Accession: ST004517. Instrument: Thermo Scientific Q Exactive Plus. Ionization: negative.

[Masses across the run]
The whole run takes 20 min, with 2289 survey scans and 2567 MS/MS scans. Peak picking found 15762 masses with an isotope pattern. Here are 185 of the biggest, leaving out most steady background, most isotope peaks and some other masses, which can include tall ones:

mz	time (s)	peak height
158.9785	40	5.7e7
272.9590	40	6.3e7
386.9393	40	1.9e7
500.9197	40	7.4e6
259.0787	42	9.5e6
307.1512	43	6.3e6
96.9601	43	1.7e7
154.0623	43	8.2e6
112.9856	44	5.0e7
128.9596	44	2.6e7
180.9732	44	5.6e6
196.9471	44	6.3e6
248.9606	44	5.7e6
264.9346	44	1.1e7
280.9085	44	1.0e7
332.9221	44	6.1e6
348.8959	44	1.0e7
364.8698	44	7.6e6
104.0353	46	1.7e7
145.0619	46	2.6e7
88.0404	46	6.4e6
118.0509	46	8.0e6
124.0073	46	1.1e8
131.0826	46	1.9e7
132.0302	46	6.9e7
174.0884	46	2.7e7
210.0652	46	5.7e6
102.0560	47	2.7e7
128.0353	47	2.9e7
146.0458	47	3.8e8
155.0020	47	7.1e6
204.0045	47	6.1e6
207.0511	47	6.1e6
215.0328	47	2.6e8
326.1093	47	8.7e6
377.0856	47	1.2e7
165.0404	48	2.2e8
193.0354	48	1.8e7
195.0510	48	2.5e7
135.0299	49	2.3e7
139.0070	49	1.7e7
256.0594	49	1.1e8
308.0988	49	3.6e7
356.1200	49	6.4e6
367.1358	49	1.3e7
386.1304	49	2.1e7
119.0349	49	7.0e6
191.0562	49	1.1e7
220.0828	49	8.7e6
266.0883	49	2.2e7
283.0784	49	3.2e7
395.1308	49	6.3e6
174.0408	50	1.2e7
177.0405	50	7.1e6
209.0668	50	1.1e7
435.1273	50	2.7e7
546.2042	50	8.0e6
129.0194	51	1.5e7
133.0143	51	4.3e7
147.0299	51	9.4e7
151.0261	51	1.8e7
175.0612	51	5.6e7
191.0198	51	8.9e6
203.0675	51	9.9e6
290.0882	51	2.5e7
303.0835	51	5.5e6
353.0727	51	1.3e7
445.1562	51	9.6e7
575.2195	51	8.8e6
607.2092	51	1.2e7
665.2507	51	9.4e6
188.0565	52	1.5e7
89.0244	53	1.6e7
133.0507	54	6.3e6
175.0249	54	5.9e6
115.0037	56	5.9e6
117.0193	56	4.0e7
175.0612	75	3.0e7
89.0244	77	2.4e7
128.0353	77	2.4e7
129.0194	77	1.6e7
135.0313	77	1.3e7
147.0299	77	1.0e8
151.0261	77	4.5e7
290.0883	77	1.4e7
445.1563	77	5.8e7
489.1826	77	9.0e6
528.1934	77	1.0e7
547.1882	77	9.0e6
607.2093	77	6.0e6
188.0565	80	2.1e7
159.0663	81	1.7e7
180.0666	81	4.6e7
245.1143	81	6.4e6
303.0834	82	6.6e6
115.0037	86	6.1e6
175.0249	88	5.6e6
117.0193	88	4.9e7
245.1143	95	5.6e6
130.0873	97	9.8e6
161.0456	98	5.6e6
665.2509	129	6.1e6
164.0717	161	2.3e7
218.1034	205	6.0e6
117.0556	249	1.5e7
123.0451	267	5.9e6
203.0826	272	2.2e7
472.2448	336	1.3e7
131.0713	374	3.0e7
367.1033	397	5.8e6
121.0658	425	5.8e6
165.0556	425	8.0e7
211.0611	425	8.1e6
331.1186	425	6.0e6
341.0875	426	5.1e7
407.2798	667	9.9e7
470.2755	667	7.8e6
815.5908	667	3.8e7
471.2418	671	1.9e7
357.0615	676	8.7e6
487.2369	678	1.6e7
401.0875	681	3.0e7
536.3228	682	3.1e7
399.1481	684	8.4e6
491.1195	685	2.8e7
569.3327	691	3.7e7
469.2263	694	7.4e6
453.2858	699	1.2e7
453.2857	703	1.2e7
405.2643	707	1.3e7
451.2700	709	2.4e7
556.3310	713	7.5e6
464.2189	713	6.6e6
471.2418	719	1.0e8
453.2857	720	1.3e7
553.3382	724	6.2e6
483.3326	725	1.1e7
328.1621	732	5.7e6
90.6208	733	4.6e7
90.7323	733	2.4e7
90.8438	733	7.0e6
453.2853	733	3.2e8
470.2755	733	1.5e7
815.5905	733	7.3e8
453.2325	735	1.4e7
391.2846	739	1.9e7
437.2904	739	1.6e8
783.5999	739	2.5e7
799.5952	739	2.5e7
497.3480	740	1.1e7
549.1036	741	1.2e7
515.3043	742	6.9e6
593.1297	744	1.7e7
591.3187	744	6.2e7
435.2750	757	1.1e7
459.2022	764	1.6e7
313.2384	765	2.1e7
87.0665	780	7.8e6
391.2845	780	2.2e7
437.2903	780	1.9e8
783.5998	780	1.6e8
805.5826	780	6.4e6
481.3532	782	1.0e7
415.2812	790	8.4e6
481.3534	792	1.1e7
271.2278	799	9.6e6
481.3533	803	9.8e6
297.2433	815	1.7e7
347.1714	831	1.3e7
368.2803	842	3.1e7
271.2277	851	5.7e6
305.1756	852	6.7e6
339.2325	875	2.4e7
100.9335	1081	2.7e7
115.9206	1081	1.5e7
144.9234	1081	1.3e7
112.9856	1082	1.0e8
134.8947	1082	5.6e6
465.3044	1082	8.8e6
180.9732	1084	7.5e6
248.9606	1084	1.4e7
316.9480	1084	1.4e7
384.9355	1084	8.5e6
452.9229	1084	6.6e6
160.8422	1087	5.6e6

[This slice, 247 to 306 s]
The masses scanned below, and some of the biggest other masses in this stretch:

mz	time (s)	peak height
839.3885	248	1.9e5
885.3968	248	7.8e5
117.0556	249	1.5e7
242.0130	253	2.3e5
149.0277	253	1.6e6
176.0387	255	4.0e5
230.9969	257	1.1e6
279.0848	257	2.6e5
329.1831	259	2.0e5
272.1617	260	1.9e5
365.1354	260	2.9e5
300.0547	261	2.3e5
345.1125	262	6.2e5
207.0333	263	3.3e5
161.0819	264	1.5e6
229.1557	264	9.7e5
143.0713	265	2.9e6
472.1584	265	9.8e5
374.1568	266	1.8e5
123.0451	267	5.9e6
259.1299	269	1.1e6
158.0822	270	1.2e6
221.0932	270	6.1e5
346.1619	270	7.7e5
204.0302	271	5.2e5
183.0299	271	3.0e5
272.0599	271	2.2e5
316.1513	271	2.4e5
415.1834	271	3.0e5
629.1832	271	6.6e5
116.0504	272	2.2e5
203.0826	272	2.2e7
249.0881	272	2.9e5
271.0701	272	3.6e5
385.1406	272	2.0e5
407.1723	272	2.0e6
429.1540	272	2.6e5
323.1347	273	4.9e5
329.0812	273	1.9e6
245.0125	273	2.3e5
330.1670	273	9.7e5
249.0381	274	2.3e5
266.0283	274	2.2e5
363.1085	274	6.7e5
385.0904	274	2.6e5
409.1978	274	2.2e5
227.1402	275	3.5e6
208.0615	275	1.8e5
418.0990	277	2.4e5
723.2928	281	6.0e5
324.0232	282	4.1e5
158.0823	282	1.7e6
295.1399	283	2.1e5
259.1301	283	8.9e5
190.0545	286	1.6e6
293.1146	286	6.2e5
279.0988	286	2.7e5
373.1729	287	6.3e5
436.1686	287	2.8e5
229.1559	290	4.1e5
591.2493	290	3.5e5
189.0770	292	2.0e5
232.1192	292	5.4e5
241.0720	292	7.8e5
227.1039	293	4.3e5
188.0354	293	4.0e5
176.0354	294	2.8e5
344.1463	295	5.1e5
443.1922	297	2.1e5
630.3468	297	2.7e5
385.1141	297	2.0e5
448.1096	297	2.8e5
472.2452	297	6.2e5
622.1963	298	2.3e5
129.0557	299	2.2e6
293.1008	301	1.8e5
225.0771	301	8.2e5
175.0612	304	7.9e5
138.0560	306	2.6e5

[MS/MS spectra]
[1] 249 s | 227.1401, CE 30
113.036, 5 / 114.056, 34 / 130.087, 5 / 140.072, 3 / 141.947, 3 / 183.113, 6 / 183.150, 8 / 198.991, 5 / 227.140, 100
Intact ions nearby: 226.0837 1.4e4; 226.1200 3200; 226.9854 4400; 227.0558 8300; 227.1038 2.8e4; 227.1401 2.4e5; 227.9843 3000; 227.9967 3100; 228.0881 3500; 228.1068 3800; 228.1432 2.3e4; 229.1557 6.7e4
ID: C11H19N2O3-; most likely C11H20N2O3 as [M-H]-. No structure assigned. Class: Carboxylic acids and derivatives.
Peaks:
  113.036 = C4H5N2O2-
  114.056 = C5H8NO2-
  130.087 = C6H12NO2-
  140.072 = C7H10NO2-
  183.113 = C9H15N2O2-
  183.150 = C10H19N2O-
  227.140 = precursor
Chance of each structure for C11H20N2O3 [M-H]-:
  Leucylproline, CC(C)CC(N)C(=O)N1CCCC1C(=O)O: 13%
  H-Ile-Pro-OH, CCC(C)C(N)C(=O)N1CCCC1C(=O)O: 10%
  something else: 77%

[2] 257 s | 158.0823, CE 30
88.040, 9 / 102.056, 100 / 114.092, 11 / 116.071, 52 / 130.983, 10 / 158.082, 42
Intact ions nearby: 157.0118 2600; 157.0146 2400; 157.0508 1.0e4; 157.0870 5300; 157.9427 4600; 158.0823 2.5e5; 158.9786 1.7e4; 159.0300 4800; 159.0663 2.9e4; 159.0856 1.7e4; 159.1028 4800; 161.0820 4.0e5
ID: C7H12NO3-; most likely C7H13NO3 as [M-H]-. No structure assigned. Class: Carboxylic acids and derivatives.
Peaks:
  88.040 = C3H6NO2-
  102.056 = C4H8NO2-
  114.092 = C6H12NO-
  116.071 = C5H10NO2-
  158.082 = precursor

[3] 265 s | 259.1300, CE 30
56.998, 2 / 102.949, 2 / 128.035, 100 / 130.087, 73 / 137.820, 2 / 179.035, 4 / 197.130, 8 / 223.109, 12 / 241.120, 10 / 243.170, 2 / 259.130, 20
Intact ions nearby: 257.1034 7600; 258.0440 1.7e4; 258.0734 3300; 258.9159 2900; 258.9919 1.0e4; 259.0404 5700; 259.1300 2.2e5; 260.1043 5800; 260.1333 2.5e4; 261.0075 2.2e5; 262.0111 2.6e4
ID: Composition C11H19N2O5-; not identified further. Class: Carboxylic acids and derivatives.
Peaks:
  128.035 = C5H6NO3-
  130.087 = C6H12NO2-
  197.130 = C10H17N2O2-
  223.109 = C11H15N2O3-
  241.120 = C11H17N2O4-
  259.130 = precursor

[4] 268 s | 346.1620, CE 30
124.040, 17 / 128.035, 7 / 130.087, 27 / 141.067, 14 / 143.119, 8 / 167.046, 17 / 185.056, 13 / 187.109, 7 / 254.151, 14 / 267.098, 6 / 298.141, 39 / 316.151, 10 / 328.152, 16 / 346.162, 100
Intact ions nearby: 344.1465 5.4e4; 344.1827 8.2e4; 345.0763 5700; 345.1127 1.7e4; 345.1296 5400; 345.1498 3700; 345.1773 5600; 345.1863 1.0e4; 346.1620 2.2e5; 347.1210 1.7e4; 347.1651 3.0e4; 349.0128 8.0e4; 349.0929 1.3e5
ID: C14H24N3O7-; most likely C14H25N3O7 as [M-H]-. No structure assigned. Class: Polypeptides.
Peaks:
  124.040 = C6H6NO2-
  128.035 = C5H6NO3-
  130.087 = C6H12NO2-
  141.067 = C6H9N2O2-
  143.119 = C7H15N2O-
  167.046 = C7H7N2O3-
  185.056 = C7H9N2O4-
  187.109 = C8H15N2O3-
  254.151 = C12H20N3O3-
  267.098 = C12H15N2O5-
  298.141 = C13H20N3O5-
  316.151 = C13H22N3O6-
  328.152 = C14H22N3O6-
  346.162 = precursor
Chance of each structure for C14H25N3O7 [M-H]-:
  Glu-Ser-Leu, CC(C)CC(NC(=O)C(CO)NC(=O)C(N)CCC(=O)O)C(=O)O: 13%
  Glu-Ser-Ile, CCC(C)C(NC(=O)C(CO)NC(=O)C(N)CCC(=O)O)C(=O)O: 9%
  something else: 78%

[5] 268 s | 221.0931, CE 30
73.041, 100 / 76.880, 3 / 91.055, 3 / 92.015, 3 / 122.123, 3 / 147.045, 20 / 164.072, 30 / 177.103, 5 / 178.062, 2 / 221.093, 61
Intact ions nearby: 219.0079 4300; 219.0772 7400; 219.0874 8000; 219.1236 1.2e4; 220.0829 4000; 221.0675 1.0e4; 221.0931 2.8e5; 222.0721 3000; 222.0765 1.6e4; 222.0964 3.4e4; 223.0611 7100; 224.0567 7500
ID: Composition C11H13N2O3-; not identified further. Class: Carboxylic acids and derivatives.
Peaks:
  73.041 = C2H5N2O-
  147.045 = C9H7O2-
  164.072 = C9H10NO2-
  177.103 = C10H13N2O-
  221.093 = precursor

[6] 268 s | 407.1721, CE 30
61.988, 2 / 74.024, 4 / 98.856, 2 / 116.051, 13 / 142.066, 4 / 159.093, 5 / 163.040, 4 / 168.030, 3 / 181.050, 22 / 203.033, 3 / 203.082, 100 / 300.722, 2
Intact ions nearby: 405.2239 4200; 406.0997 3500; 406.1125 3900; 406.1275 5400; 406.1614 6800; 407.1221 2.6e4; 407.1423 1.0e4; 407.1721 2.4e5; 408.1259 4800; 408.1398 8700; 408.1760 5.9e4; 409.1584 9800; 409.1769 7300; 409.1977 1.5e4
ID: Composition C22H23N4O4-; not identified further.
Peaks:
  116.051 = C8H6N-
  159.093 = C10H11N2-
  181.050 = C9H9O4-
  203.082 = C11H11N2O2-

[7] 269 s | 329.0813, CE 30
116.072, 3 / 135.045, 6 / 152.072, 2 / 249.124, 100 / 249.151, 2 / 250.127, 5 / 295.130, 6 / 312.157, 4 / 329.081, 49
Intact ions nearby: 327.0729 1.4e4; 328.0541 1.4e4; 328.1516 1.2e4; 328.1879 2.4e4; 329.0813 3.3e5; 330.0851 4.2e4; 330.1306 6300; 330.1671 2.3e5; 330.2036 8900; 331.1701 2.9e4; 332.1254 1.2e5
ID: C13H17N2O6S-; most likely C13H18N2O6S as [M-H]-. No structure assigned.
Peaks:
  135.045 = C8H7O2-
  249.124 = C13H17N2O3-
  329.081 = precursor
Chance of each structure for C13H18N2O6S [M-H]-:
  NCCCCN=C(O)C=Cc1ccc(O)c(OS(=O)(=O)O)c1: 13%
  something else: 87%

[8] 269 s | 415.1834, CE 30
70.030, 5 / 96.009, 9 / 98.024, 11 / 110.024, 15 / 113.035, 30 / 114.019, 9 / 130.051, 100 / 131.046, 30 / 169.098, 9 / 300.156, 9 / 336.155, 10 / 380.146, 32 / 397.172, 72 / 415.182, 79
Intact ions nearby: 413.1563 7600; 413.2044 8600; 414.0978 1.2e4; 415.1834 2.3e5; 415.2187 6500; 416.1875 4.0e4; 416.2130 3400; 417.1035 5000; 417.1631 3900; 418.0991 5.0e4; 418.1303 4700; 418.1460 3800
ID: Tentative formulas, best first: C17H27N4O8- 0.89; C23H25F2N2O3- 0.09. Top candidate: [M-H]- of C17H28N4O8. Under C17H27N4O8-: assigned product ions: 397.172 C17H25N4O7-, 380.146 C17H22N3O7-, 300.156 C13H22N3O5-, 169.098 C8H13N2O2-, 131.046 C4H7N2O3-, 130.051 C5H8NO3-, 114.019 C4H4NO3-, 113.035 C4H5N2O2-, 110.024 C5H4NO2-, 98.024 C4H4NO2-, 96.009 C4H2NO2-, 70.030 C3H4NO-. Neutral losses: H2O to 397.172, H2O + NH3 to 380.146.

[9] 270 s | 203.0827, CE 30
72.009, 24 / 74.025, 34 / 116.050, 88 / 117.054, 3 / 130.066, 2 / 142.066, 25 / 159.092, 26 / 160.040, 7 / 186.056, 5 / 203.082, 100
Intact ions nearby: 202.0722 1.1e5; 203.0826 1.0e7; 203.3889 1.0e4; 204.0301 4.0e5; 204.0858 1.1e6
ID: [M-H]-, C11H12N2O2, c1ccc2c(CC(N)C(=O)O)c[nH]c2c1, Tryptophan [level 2]. (Organoheterocyclic compounds > Indoles and derivatives).
Peaks:
  72.009 = C2H2NO2-
  74.025 = C2H4NO2- glycinate
  116.050 = C8H6N- from *c1c[nH]c2ccccc12
  130.066 = C9H8N- from *Cc1c[nH]c2ccccc12
  142.066 = C10H8N-
  159.092 = C10H11N2-
  186.056 = C11H8NO2-
  203.082 = precursor

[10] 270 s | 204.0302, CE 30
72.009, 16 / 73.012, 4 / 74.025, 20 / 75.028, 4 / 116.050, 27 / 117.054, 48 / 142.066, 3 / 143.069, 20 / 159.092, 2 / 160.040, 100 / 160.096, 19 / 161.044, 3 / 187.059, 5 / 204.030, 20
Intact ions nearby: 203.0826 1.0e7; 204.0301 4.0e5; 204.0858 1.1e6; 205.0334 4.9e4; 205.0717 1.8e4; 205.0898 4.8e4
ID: C10H6NO4-; most likely C10H7NO4 as [M-H]-. No structure assigned.
Peaks:
  72.009 = C2H2NO2-
  116.050 = C8H6N-
  160.040 = C9H6NO2-
  204.030 = precursor
Chance of each structure for C10H7NO4 [M-H]-:
  xanthurenic acid, O=C(O)c1cc(O)c2cccc(O)c2n1: 6%
  1H-indole-2,7-dicarboxylic acid, O=C(O)c1cc2cccc(C(=O)O)c2[nH]1: 5%
  something else: 89%

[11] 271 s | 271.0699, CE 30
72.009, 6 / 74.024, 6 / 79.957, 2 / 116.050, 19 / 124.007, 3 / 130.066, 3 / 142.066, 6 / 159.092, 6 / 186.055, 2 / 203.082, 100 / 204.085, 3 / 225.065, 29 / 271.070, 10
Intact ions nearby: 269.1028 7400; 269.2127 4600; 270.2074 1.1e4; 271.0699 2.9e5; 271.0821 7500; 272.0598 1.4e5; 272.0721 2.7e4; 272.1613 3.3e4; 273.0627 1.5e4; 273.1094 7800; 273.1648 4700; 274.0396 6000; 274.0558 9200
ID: Appears at about the same time as scan 9, and the two masses fit one molecule, C11H12N2O2, as [M-H]- there and [M-H+HCOONa]- here. So this ion is probably C12H12N2NaO4-.
Peaks:
  72.009 = C2H2NO2-
  74.024 = C2H4NO2-
  116.050 = C8H6N-
  142.066 = C10H8N-
  159.092 = C10H11N2-
  203.082 = C11H11N2O2-
  225.065 = C11H10N2NaO2-
  271.070 = precursor

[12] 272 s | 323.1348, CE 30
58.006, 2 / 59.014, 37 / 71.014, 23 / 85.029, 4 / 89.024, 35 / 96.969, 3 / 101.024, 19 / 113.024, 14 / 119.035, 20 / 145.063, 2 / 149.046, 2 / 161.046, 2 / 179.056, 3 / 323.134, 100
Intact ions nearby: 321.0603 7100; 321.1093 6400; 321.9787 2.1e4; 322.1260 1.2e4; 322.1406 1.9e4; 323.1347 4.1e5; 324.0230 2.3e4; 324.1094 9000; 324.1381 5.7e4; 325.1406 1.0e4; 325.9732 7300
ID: Composition C13H23O9-; not identified further.
Peaks:
  59.014 = C2H3O2-
  71.014 = C3H3O2-
  85.029 = C4H5O2-
  89.024 = C3H5O3-
  101.024 = C4H5O3-
  113.024 = C5H5O3-
  119.035 = C4H7O4-
  149.046 = C5H9O5-
  161.046 = C6H9O5-
  179.056 = C6H11O6-
  323.134 = precursor

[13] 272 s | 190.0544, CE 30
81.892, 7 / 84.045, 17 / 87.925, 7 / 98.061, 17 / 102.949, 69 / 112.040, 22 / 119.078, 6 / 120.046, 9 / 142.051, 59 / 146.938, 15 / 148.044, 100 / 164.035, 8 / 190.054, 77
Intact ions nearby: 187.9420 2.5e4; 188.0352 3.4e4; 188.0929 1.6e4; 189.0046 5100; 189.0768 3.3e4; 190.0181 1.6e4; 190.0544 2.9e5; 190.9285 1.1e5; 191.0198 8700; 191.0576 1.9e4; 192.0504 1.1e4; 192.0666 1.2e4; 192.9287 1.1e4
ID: Putatively N-acetyl-dl-methionine (C7H13NO3S, [M-H]-): CSCCC(NC(C)=O)C(=O)O. Class: Organic acids and derivatives / Carboxylic acids and derivatives.
Peaks:
  84.045 = C4H6NO-
  98.061 = C5H8NO-
  112.040 = C5H6NO2-
  142.051 = C6H8NO3-
  148.044 = C5H10NO2S-
  190.054 = precursor

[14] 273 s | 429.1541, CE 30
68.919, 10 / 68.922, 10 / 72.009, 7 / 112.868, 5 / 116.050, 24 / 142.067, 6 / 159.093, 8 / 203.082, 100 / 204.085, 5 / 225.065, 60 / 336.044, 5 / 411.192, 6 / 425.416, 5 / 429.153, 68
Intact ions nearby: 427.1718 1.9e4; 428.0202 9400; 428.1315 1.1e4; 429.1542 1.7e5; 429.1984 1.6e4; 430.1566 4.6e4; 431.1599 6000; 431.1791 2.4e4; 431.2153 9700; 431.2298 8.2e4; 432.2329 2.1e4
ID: Appears at about the same time as scan 9, and together they fit one molecule, C11H12N2O2, as [M-H]- there and [2M+Na-2H]- here. The ion is then C22H22N4NaO4-.
Peaks:
  72.009 = C2H2NO2-
  116.050 = C8H6N-
  142.067 = C10H8N-
  159.093 = C10H11N2-
  203.082 = C11H11N2O2-
  225.065 = C11H10N2NaO2-
  429.153 = precursor

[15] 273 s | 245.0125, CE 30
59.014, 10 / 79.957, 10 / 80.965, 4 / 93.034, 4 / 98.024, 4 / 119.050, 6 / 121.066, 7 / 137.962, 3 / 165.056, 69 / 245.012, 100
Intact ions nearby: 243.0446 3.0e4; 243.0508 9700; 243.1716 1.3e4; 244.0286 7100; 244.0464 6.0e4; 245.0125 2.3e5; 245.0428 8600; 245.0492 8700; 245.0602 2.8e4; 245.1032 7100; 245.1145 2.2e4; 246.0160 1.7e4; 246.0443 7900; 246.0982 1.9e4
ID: C9H9O6S-; most likely C9H10O6S as [M-H]-. No structure assigned.
Peaks:
  59.014 = C2H3O2-
  80.965 = HO3S-
  93.034 = C6H5O-
  119.050 = C8H7O-
  121.066 = C8H9O-
  165.056 = C9H9O3-
  245.012 = precursor
Chance of each structure for C9H10O6S [M-H]-:
  2-[4-(sulfooxy)phenyl]propanoic acid, CC(C(=O)O)c1ccc(OS(=O)(=O)O)cc1: 13%
  3-[4-(sulfooxy)phenyl]propanoic acid, O=C(O)CCc1ccc(OS(=O)(=O)O)cc1: 12%
  3-(3-Hydroxyphenyl)propionic acid sulfate, O=C(O)CCc1cccc(OS(=O)(=O)O)c1: 11%
  something else: 64%

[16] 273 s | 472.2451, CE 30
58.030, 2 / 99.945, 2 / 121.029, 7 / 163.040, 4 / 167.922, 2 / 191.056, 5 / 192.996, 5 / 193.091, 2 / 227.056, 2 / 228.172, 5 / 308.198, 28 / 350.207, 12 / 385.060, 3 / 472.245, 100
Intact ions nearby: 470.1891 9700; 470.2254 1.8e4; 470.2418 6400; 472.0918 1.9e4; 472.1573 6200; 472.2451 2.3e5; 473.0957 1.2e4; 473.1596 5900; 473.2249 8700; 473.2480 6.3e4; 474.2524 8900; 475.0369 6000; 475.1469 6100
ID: Composition C25H34N3O6-; not identified further. Class: Phenols.
Peaks:
  58.030 = C2H4NO-
  121.029 = C7H5O2-
  163.040 = C9H7O3-
  191.056 = C7H11O6-
  227.056 = C10H11O6-
  228.172 = C11H22N3O2-
  308.198 = C16H26N3O3-
  472.245 = precursor

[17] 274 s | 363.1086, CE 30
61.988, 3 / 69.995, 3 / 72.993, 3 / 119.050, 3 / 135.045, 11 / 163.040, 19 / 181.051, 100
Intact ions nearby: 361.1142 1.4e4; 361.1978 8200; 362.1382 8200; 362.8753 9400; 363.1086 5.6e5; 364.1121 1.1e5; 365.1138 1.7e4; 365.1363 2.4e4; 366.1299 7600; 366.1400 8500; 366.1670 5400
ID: Composition C18H19O8-; not identified further. Class: Phenylpropanoic acids.
Peaks:
  135.045 = C8H7O2-
  163.040 = C9H7O3-
  181.051 = C9H9O4-

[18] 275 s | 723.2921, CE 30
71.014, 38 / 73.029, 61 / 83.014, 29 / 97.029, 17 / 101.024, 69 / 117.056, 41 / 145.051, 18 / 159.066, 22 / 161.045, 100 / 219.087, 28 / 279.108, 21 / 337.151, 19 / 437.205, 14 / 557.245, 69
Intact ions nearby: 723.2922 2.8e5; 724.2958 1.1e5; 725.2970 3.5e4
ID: Tentative formulas, best first: C41H43N2O10- 0.22.

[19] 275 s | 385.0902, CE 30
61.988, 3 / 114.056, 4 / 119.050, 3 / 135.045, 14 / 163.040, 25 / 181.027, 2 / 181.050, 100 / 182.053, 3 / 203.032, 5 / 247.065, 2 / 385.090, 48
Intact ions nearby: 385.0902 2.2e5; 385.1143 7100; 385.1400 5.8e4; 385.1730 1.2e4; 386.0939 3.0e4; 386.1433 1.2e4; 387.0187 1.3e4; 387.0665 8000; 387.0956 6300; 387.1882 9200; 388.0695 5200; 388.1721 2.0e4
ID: Composition C18H18NaO8-; not identified further. Another ion of the same compound would help confirm this.
Peaks:
  135.045 = C8H7O2-
  163.040 = C9H7O3-
  181.050 = C9H9O4-
  203.032 = C9H8NaO4-
  385.090 = precursor

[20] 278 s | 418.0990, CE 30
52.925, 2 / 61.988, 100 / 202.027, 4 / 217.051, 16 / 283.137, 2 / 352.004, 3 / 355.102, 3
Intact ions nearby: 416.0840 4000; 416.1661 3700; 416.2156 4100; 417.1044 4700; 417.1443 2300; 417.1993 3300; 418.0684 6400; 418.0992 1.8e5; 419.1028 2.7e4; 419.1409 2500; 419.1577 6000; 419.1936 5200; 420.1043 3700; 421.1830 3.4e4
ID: Level 4: C16H20NO12-.
Peaks:
  217.051 = C12H9O4-

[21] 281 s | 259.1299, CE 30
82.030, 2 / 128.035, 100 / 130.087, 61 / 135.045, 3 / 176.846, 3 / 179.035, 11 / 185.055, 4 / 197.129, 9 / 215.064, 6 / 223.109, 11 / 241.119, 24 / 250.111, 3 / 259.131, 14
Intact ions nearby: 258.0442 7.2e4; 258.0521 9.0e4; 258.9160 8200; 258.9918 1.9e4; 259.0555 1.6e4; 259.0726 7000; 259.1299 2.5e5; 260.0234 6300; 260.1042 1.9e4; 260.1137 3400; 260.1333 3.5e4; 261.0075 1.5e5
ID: Composition C11H19N2O5-; not identified further. Class: Carboxylic acids and derivatives.
Peaks:
  128.035 = C5H6NO3-
  130.087 = C6H12NO2-
  197.129 = C10H17N2O2-
  223.109 = C11H15N2O3-
  241.119 = C11H17N2O4-
  259.131 = precursor

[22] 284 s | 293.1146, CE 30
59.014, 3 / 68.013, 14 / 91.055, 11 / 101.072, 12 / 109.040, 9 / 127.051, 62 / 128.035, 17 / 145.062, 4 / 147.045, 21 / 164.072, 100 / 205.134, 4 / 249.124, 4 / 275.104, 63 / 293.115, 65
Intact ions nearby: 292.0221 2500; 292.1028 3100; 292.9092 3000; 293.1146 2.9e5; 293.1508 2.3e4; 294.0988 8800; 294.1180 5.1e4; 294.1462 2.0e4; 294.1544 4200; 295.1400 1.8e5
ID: Composition C14H17N2O5-; not identified further. Class: Carboxylic acids and derivatives.
Peaks:
  91.055 = C7H7-
  101.072 = C4H9N2O-
  109.040 = C5H5N2O-
  127.051 = C5H7N2O2-
  128.035 = C5H6NO3-
  147.045 = C9H7O2-
  164.072 = C9H10NO2-
  205.134 = C12H17N2O-
  275.104 = C14H15N2O4-
  293.115 = precursor

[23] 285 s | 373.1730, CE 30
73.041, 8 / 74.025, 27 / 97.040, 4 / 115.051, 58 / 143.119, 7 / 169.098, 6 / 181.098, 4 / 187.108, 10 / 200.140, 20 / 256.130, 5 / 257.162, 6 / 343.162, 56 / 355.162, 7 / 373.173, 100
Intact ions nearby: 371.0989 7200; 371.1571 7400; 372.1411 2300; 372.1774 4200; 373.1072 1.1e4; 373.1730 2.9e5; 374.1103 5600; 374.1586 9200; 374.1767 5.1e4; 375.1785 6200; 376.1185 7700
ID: Composition C15H25N4O7-; not identified further. Class: Polypeptides.
Peaks:
  73.041 = C2H5N2O-
  74.025 = C2H4NO2-
  97.040 = C4H5N2O-
  115.051 = C4H7N2O2-
  143.119 = C7H15N2O-
  169.098 = C8H13N2O2-
  181.098 = C9H13N2O2-
  187.108 = C8H15N2O3-
  200.140 = C9H18N3O2-
  256.130 = C11H18N3O4-
  257.162 = C11H21N4O3-
  343.162 = C14H23N4O6-
  355.162 = C15H23N4O6-
  373.173 = precursor

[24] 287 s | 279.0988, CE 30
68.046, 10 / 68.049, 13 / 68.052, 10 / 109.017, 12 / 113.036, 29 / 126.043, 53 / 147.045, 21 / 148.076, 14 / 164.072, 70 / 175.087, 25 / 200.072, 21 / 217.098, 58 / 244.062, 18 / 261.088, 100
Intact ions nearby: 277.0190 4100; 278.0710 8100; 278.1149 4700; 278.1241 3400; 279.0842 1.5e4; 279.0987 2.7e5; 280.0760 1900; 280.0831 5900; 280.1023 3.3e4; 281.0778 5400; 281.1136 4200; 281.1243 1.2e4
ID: Neutral formula C13H16N2O5 ([M-H]-); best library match Asp-Phe, SMILES NC(CC(=O)O)C(=O)NC(Cc1ccccc1)C(=O)O. Compound class: Organic acids and derivatives / Carboxylic acids and derivatives.
Peaks:
  109.017 = C5H3NO2-•
  113.036 = C4H5N2O2-
  126.043 = C5H6N2O2-•
  147.045 = C9H7O2- from *C(Cc1ccccc1)C(=O)O
  148.076 = C9H10NO-
  164.072 = C9H10NO2- from *NC(Cc1ccccc1)C(=O)O
  175.087 = C10H11N2O-
  200.072 = C12H10NO2-
  217.098 = C12H13N2O2-
  244.062 = C13H10NO4-
  261.088 = C13H13N2O4-

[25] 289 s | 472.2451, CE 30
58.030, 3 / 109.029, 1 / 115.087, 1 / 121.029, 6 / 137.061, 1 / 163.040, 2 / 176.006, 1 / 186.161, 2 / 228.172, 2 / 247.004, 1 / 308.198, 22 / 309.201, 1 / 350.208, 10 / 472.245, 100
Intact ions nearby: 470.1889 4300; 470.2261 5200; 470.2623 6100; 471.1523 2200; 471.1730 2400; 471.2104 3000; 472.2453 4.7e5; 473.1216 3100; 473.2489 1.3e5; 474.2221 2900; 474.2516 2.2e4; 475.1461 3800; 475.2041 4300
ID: Composition C25H34N3O6-; not identified further. Class: Phenols.
Peaks:
  58.030 = C2H4NO-
  109.029 = C6H5O2-
  115.087 = C5H11N2O-
  121.029 = C7H5O2-
  137.061 = C8H9O2-
  163.040 = C9H7O3-
  186.161 = C9H20N3O-
  228.172 = C11H22N3O2-
  308.198 = C16H26N3O3-
  350.208 = C18H28N3O4-
  472.245 = precursor

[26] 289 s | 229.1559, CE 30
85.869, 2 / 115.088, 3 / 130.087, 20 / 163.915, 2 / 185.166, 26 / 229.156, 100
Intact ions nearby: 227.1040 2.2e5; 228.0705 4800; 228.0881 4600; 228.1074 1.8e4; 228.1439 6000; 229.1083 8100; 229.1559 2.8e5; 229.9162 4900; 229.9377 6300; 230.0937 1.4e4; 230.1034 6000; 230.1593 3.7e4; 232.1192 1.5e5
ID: C11H21N2O3-; most likely C11H22N2O3 as [M-H]-. No structure assigned. Class: Carboxylic acids and derivatives.
Peaks:
  115.088 = C5H11N2O-
  130.087 = C6H12NO2-
  185.166 = C10H21N2O-
  229.156 = precursor
Chance of each structure for C11H22N2O3 [M-H]-:
  Valylleucine, CC(C)CC(NC(=O)C(N)C(C)C)C(=O)O: 19%
  ValylIsoleucine, CCC(C)C(NC(=O)C(N)C(C)C)C(=O)O: 10%
  something else: 71%

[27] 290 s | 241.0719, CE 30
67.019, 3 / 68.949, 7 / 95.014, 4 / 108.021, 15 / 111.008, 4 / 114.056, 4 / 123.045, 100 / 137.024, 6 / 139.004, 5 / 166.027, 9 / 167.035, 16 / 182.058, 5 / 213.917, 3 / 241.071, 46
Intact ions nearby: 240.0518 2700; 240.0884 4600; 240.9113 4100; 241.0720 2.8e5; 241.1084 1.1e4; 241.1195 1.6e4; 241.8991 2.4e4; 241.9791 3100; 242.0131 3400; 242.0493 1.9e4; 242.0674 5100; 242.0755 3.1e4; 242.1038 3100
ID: Composition C11H13O6-; not identified further. Class: Benzene and substituted derivatives.
Peaks:
  108.021 = C6H4O2-•
  123.045 = C7H7O2-
  137.024 = C7H5O3-
  167.035 = C8H7O4-
  241.071 = precursor

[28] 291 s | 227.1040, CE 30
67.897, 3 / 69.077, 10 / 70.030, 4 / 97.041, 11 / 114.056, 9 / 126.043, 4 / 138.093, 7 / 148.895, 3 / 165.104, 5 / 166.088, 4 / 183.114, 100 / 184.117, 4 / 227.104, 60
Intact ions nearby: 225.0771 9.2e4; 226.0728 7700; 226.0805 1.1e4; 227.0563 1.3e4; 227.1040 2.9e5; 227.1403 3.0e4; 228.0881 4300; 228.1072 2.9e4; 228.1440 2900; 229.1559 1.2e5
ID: C10H15N2O4-; most likely C10H16N2O4 as [M-H]-. No structure assigned. Class: Carboxylic acids and derivatives.
Peaks:
  97.041 = C4H5N2O-
  114.056 = C5H8NO2-
  138.093 = C8H12NO-
  183.114 = C9H15N2O2-
  227.104 = precursor
Chance of each structure for C10H16N2O4 [M-H]-:
  CC(C)CC1NC(=O)C(CC(=O)O)NC1=O: 14%
  2-(5-butan-2-yl-3,6-dioxopiperazin-2-yl)acetic acid, CCC(C)C1NC(=O)C(CC(=O)O)NC1=O (in silico): 8%
  something else: 78%

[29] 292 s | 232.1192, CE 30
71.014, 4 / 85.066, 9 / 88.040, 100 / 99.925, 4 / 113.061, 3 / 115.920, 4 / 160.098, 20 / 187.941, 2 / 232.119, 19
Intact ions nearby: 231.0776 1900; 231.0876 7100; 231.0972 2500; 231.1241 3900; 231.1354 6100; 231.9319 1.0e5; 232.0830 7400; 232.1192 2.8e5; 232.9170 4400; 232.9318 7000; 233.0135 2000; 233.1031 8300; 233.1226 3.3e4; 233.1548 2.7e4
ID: C10H18NO5-; most likely C10H19NO5 as [M-H]-. No structure assigned.
Peaks:
  71.014 = C3H3O2-
  85.066 = C5H9O-
  88.040 = C3H6NO2-
  160.098 = C7H14NO3-
  232.119 = precursor
Chance of each structure for C10H19NO5 [M-H]-:
  CC(C)(CCO)C(O)C(=O)NCCC(=O)O: 24%
  CC(O)C(C)(C)C(O)C(=O)NCCC(=O)O: 5%
  CCC(C)(CO)C(O)C(=O)NCCC(=O)O (in silico): 5%
  something else: 66%

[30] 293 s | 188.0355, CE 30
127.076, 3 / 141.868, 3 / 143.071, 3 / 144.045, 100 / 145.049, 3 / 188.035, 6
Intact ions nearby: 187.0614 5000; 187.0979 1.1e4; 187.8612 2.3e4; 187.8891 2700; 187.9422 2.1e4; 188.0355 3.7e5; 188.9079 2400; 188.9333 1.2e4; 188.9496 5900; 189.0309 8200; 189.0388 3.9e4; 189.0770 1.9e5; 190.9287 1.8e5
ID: C10H6NO3-; most likely C10H7NO3 as [M-H]-. No structure assigned.
Peaks:
  144.045 = C9H6NO-
  188.035 = precursor
Chance of each structure for C10H7NO3 [M-H]-:
  Kynurenic acid, O=C(O)c1cc(=O)c2ccccc2[nH]1: 17%
  something else: 83%

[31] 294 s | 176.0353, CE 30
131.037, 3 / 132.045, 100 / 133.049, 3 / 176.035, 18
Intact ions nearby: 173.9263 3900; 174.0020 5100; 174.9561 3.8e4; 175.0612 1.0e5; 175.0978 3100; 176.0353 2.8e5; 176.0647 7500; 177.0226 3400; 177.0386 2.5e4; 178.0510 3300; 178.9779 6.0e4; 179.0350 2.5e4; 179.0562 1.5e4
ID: C9H6NO3-; most likely C9H7NO3 as [M-H]-. No structure assigned.
Peaks:
  132.045 = C8H6NO-
  176.035 = precursor

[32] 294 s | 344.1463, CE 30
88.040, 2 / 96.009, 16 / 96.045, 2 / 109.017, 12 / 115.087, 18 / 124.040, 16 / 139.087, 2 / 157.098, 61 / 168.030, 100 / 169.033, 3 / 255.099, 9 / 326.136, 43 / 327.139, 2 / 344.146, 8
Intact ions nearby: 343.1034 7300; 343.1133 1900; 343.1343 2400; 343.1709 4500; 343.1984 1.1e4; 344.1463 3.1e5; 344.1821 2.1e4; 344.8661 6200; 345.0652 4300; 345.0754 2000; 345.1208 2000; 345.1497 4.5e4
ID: Ion formula probably C14H22N3O7-.
Peaks:
  96.009 = C4H2NO2-
  109.017 = C5H3NO2-•
  115.087 = C5H11N2O-
  124.040 = C6H6NO2-
  157.098 = C7H13N2O2-
  168.030 = C7H6NO4-
  255.099 = C11H15N2O5-
  326.136 = C14H20N3O6-
  344.146 = precursor

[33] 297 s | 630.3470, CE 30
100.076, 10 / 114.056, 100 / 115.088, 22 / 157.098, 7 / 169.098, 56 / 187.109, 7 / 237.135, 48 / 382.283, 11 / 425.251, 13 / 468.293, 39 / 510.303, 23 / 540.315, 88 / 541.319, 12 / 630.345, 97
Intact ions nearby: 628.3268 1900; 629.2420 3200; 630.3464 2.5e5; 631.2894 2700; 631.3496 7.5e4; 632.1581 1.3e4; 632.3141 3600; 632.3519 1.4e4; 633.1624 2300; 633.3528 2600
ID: Neutral losses: C6H10O5 to 468.293.

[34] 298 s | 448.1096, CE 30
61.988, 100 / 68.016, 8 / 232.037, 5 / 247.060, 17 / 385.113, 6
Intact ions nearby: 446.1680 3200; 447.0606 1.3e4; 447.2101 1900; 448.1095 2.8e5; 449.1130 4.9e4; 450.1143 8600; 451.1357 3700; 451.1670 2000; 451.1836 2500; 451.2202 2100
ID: Formula only (level 4): ion C17H22NO13-; adduct uncertain.
Peaks:
  247.060 = C13H11O5-

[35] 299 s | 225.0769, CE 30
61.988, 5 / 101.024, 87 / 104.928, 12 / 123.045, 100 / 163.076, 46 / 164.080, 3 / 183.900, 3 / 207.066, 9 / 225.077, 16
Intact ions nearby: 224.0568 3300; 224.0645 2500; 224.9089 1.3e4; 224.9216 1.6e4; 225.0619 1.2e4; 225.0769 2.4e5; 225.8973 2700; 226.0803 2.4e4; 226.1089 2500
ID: Composition C11H13O5-; not identified further.
Peaks:
  101.024 = C4H5O3-
  123.045 = C7H7O2-
  163.076 = C10H11O2-
  207.066 = C11H11O4-
  225.077 = precursor

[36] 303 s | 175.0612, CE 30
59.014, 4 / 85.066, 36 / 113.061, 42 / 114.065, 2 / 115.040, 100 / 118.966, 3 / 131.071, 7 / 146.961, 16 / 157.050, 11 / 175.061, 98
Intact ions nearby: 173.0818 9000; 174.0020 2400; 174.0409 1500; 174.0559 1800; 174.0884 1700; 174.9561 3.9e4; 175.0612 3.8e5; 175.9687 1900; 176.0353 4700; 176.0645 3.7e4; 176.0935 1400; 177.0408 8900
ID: [M-H]- of 2-Isopropylmalic acid (C7H12O5); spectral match. CC(C)C(O)(CC(=O)O)C(=O)O. Belongs to Lipids and lipid-like molecules / Fatty Acyls.
Peaks:
  59.014 = C2H3O2- acetate or sugar cross-ring ion
  85.066 = C5H9O-
  113.061 = C6H9O2-
  115.040 = C5H7O3- from *C(O)(C(=O)O)C(C)C
  131.071 = C6H11O3-
  157.050 = C7H9O4-
  175.061 = precursor

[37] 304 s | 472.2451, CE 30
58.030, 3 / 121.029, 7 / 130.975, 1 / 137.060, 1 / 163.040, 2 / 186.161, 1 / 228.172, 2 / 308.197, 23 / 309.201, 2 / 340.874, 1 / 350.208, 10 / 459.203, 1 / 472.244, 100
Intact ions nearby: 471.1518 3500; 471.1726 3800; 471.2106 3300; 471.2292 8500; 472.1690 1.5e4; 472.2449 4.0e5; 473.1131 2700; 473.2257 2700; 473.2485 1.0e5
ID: Composition C25H34N3O6-; not identified further. Class: Phenols.
Peaks:
  58.030 = C2H4NO-
  121.029 = C7H5O2-
  137.060 = C8H9O2-
  163.040 = C9H7O3-
  186.161 = C9H20N3O-
  228.172 = C11H22N3O2-
  308.197 = C16H26N3O3-
  350.208 = C18H28N3O4-
  472.244 = precursor

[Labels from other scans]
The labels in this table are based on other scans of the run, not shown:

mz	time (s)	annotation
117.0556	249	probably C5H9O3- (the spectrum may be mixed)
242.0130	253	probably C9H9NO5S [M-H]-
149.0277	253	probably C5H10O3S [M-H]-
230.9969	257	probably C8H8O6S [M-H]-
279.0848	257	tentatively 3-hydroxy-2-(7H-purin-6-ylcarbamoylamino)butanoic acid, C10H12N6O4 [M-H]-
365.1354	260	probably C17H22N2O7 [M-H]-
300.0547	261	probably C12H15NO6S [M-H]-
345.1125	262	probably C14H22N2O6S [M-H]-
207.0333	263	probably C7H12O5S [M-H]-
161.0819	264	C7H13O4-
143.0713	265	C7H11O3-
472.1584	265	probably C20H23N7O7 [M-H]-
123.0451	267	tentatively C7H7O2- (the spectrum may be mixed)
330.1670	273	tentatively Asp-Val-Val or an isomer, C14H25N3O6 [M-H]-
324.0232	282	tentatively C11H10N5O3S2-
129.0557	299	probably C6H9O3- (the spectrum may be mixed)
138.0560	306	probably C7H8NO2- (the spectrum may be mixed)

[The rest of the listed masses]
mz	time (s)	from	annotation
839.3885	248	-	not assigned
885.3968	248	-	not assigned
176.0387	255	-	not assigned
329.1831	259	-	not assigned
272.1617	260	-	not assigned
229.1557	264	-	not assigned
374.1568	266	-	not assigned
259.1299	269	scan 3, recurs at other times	C11H19N2O5- (perhaps background, or a peak's tail)
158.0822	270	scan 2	probably C7H13NO3 [M-H]-
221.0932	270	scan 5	C11H13N2O3-
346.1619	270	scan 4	probably C14H25N3O7 [M-H]-
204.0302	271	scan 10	probably C10H7NO4 [M-H]-
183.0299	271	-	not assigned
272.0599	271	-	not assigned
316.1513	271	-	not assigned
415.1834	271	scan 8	not assigned
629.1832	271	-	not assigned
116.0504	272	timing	probably an in-source fragment of the molecule that gives 203.0826 (putatively Tryptophan)
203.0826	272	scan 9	putatively Tryptophan, C11H12N2O2 [M-H]-
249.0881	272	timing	probably [M+HCOO]- of the molecule that gives 203.0826 (putatively Tryptophan)
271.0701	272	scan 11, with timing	probably [M-H+HCOONa]- of the molecule that gives 203.0826 (putatively Tryptophan)
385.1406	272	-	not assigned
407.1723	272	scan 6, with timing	probably [2M-H]- of the molecule that gives 203.0826 (putatively Tryptophan)
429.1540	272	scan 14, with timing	probably [2M+Na-2H]- of the molecule that gives 203.0826 (putatively Tryptophan)
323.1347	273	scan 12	C13H23O9-
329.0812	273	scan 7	probably C13H18N2O6S [M-H]-
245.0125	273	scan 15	probably C9H10O6S [M-H]-
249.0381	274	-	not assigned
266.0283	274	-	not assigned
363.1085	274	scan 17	C18H19O8-
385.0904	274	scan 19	probably C18H18NaO8-
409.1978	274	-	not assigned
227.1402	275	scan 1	probably C11H20N2O3 [M-H]-
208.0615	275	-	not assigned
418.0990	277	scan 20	C16H20NO12-
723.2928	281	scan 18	not assigned
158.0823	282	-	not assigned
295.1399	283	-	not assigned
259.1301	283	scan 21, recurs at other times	C11H19N2O5- (perhaps background, or a peak's tail)
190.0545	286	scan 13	putatively N-acetyl-dl-methionine, C7H13NO3S [M-H]-
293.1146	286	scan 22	C14H17N2O5-
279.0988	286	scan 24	putatively Asp-Phe, C13H16N2O5 [M-H]-
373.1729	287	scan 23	C15H25N4O7-
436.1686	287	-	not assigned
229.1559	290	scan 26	probably C11H22N2O3 [M-H]-
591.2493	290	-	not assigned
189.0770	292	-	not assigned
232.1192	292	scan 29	probably C10H19NO5 [M-H]-
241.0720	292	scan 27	C11H13O6-
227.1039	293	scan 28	probably C10H16N2O4 [M-H]-
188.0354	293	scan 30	probably C10H7NO3 [M-H]-
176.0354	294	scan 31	probably C9H7NO3 [M-H]-
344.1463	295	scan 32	tentatively C14H22N3O7-
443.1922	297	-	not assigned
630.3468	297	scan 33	not assigned
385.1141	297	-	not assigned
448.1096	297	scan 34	C17H22NO13-
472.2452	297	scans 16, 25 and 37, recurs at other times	C25H34N3O6- (perhaps background, or a peak's tail)
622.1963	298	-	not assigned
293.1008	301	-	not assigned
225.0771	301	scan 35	C11H13O5-
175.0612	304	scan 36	putatively 2-Isopropylmalic acid, C7H12O5 [M-H]-

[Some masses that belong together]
- At 272 s, 6 masses probably come from one molecule, putatively Tryptophan (C11H12N2O2): 203.0826 [M-H]-, 249.0881 [M+HCOO]-, 271.0701 [M-H+HCOONa]-, 407.1723 [2M-H]-, 429.1540 [2M+Na-2H]- and 116.0504 fragment.